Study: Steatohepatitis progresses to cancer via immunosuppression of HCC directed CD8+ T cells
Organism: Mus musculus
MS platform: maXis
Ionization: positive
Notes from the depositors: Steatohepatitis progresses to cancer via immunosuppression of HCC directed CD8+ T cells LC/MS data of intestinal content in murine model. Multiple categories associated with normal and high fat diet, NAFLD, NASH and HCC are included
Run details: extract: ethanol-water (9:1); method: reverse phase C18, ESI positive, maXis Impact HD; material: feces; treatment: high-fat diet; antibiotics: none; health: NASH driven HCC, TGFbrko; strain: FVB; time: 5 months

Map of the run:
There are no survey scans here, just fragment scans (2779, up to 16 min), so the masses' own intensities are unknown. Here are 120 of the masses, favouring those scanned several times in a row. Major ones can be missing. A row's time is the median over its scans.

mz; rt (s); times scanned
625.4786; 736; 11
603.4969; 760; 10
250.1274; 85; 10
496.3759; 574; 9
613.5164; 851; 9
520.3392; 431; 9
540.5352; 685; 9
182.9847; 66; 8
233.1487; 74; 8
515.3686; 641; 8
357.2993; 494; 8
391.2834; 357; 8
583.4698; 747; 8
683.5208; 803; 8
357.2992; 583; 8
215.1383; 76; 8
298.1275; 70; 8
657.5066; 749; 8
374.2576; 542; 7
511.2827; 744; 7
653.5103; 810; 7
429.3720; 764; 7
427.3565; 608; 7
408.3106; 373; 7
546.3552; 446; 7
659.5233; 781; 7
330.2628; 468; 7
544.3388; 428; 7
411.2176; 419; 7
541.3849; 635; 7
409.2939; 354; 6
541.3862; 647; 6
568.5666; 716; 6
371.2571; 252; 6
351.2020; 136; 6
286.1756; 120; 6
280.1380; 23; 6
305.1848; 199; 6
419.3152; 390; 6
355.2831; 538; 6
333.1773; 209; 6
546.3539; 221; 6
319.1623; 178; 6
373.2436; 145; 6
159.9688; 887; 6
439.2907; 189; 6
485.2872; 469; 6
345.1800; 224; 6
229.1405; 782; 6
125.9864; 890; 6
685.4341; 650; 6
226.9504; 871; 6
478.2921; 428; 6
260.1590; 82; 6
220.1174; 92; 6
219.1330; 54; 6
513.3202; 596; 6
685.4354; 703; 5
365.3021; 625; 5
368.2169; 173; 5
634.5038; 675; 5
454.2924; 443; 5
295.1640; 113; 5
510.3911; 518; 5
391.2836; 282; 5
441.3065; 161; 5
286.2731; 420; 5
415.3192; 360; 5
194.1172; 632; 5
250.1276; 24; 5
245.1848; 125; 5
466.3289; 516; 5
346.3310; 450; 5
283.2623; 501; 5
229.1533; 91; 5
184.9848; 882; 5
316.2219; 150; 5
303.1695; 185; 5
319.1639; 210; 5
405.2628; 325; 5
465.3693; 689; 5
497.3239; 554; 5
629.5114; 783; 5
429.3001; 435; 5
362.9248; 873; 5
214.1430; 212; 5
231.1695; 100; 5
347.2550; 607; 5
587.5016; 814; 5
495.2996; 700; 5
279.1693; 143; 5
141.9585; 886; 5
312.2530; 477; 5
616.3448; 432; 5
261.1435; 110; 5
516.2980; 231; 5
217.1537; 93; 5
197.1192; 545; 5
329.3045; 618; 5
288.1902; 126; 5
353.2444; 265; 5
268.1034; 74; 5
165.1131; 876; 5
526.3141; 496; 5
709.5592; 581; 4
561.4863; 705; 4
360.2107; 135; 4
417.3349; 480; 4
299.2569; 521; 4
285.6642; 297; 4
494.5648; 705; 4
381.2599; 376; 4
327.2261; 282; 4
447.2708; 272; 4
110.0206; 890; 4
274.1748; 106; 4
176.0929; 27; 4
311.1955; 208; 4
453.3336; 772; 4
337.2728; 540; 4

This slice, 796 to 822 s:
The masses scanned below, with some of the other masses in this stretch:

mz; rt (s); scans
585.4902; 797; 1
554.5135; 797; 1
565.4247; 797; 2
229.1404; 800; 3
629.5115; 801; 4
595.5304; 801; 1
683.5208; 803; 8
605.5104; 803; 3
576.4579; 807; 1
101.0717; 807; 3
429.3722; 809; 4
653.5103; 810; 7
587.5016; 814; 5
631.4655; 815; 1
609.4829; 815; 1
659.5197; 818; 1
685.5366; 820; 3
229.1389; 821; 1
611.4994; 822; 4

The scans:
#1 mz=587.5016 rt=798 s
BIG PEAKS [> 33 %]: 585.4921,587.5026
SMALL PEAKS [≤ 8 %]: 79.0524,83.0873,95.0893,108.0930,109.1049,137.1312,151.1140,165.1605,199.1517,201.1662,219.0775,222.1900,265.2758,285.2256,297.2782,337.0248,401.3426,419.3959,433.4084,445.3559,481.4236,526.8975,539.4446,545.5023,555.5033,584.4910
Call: Tentative composition C38H67O4+.

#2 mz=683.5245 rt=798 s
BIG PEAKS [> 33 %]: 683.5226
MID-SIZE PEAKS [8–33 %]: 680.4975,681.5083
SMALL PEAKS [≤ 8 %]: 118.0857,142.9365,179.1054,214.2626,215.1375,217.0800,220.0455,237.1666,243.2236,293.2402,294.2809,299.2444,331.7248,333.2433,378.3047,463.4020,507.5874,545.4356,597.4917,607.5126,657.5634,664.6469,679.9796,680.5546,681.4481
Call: Tentative composition C43H71O6+. A better scan would help confirm this.

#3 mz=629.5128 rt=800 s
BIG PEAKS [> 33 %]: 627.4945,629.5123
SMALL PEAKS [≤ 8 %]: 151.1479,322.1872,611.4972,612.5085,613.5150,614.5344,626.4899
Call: Tentative composition C38H70NaO5+.

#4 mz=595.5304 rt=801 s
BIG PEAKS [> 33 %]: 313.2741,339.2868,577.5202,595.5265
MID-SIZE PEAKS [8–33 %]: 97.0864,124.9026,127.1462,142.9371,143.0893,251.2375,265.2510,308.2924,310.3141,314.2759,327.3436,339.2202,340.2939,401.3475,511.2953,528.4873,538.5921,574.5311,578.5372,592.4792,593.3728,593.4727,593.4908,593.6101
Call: Likely formula C37H70O5 ([M+H]+, ion C37H71O5+). Confidence 0.87. Likely class: Glycerolipids.
Assigned peaks:
- 251.2375 = C17H31O+
- 265.2510 = C18H33O+
- 313.2741 = C19H37O3+
- 339.2868 = C21H39O3+
- 528.4873 = C36H64O2+•
- 577.5202 = C37H69O4+
- 595.5265 = C37H71O5+ (precursor)

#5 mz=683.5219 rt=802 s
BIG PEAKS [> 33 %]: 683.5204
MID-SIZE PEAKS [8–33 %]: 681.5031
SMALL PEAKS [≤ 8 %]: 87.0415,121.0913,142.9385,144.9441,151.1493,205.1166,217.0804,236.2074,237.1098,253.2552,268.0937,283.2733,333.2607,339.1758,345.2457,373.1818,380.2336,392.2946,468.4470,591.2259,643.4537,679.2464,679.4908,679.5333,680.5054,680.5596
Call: Tentative composition C43H71O6+. A better scan would help confirm this.

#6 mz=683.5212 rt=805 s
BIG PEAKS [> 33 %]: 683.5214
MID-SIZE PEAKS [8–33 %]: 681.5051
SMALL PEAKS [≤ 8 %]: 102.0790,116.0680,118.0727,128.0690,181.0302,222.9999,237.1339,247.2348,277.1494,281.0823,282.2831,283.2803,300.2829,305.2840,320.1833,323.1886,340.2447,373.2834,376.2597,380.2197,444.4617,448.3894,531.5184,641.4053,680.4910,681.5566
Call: Tentative composition C43H71O6+. A better scan would help confirm this.

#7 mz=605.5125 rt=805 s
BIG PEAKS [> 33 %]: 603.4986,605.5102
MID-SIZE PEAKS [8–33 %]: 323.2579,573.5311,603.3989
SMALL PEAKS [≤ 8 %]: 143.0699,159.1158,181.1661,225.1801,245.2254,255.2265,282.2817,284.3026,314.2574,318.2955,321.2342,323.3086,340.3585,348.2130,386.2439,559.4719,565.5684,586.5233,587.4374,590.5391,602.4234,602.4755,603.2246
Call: Tentative composition C38H69O5+. A better scan would help confirm this.

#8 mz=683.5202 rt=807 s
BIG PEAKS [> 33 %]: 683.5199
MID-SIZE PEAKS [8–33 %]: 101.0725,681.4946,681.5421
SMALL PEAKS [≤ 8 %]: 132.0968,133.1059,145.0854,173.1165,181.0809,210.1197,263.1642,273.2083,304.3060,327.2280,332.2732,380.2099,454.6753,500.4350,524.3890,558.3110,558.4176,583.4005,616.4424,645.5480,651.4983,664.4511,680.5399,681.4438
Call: Tentative composition C43H71O6+. A better scan would help confirm this.

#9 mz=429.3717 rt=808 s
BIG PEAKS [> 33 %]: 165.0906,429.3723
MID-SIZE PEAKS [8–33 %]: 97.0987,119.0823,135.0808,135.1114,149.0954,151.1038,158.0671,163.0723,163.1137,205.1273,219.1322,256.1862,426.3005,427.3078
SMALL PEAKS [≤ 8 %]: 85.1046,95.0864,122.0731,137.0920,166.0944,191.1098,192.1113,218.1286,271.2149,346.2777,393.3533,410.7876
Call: The ion is C29H49O2+.

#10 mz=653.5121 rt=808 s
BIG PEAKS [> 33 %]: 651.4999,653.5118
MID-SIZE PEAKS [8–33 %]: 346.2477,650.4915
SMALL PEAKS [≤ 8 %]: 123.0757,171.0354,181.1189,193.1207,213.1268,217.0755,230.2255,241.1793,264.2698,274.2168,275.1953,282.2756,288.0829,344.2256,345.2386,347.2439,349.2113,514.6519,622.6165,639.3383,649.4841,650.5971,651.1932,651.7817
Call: Tentative composition C40H70NaO5+. This ion alone may not settle the call.

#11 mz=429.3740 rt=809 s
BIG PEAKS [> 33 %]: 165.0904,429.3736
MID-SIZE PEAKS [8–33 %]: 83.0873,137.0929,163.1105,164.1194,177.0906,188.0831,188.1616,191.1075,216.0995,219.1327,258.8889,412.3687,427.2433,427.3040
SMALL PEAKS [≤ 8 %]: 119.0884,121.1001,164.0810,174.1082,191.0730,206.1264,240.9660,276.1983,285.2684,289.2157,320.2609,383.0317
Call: The ion is C29H49O2+. A better scan would help confirm this. Confidence 0.97.
Assigned peaks:
- 121.1001 = C9H13+
- 163.1105 = C11H15O+
- 165.0904 = C10H13O2+
- 177.0906 = C11H13O2+
- 191.1075 = C12H15O2+
- 289.2157 = C19H29O2+
- 429.3736 = C29H49O2+ (precursor)

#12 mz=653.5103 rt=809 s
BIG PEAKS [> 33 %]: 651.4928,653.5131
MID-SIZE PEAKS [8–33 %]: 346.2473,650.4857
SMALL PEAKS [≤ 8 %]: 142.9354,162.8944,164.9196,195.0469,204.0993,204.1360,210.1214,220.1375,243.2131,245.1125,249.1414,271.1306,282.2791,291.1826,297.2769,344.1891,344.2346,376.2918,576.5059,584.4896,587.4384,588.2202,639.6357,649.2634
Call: Tentative composition C40H70NaO5+. This ion alone may not settle the call.

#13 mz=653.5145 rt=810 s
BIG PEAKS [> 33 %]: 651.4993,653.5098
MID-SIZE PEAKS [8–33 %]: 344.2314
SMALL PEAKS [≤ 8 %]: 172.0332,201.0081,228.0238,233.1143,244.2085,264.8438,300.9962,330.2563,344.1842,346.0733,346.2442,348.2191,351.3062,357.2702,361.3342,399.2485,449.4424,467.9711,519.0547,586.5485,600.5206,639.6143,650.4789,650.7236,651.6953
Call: Tentative composition C40H70NaO5+. This ion alone may not settle the call.

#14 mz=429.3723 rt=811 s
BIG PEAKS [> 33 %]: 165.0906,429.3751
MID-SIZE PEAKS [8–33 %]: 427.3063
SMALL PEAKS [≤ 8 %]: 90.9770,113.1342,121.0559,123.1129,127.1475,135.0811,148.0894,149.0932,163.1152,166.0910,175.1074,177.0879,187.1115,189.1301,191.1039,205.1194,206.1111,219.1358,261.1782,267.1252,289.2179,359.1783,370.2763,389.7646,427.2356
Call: The ion is C29H49O2+.

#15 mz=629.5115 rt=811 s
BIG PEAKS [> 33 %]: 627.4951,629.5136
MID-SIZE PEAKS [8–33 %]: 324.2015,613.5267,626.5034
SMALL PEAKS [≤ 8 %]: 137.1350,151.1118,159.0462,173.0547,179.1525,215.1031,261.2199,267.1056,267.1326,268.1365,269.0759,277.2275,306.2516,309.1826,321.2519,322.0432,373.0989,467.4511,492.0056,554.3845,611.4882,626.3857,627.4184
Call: Tentative composition C40H69O5+. A better scan would help confirm this.

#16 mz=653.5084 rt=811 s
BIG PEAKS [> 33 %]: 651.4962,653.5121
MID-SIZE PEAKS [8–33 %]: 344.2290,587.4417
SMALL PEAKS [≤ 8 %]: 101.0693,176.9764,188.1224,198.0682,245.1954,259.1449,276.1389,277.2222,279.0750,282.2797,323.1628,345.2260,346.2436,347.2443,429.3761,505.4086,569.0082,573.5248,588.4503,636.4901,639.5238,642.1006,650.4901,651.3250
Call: Tentative composition C40H70NaO5+. This ion alone may not settle the call.

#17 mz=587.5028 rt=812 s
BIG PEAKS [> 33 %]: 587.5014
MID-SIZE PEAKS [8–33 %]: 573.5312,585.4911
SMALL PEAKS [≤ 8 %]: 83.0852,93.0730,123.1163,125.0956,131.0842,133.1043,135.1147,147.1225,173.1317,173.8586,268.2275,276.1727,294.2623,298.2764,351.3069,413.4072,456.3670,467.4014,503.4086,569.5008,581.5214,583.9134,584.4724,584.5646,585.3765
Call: Tentative composition C38H67O4+.

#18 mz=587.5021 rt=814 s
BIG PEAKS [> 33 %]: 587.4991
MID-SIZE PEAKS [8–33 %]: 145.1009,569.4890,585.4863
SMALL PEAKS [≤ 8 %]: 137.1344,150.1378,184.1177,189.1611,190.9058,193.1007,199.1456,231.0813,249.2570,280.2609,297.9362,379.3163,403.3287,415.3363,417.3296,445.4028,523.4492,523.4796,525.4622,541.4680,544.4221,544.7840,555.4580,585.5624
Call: Tentative composition C38H67O4+.

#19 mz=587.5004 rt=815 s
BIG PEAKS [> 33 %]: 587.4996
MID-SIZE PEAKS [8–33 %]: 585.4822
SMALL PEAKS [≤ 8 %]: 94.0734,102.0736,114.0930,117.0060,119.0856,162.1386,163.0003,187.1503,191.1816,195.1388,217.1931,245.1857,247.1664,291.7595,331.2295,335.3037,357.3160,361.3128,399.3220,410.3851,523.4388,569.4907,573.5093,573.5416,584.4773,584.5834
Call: Tentative composition C38H67O4+. A better scan would help confirm this.

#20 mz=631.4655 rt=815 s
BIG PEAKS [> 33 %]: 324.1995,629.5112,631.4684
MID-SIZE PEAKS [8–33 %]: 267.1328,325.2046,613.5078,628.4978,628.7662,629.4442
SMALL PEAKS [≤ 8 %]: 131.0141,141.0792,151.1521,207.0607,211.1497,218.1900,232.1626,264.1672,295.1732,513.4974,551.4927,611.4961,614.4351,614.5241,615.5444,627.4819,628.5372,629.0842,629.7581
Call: Tentative composition C40H64NaO4+. This ion alone may not settle the call. Some main peaks are unassigned, so the spectrum may be mixed.

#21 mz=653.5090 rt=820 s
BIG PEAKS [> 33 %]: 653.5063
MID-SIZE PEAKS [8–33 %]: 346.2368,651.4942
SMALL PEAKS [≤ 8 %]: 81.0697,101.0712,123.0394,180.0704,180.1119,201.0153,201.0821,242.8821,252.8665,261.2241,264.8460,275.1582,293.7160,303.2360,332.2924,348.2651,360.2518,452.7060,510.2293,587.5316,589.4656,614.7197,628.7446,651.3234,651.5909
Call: Small ions: 101.0712 C4H9N2O+, 81.0697 C6H9+.

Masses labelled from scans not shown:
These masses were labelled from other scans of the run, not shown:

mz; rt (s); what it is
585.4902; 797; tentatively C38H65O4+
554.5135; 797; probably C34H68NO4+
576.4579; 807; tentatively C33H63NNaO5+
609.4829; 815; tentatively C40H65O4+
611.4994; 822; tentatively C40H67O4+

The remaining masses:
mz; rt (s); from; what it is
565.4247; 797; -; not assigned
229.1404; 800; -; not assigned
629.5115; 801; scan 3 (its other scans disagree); tentatively C38H70NaO5+
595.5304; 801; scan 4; probably C37H70O5 [M+H]+
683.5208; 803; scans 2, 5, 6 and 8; tentatively C43H71O6+
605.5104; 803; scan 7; tentatively C38H69O5+
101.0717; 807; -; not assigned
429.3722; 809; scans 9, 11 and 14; probably C29H49O2+
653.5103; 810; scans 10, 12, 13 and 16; tentatively C40H70NaO5+
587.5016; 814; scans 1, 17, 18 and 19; tentatively C38H67O4+
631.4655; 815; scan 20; tentatively C40H64NaO4+ (the spectrum may be mixed)
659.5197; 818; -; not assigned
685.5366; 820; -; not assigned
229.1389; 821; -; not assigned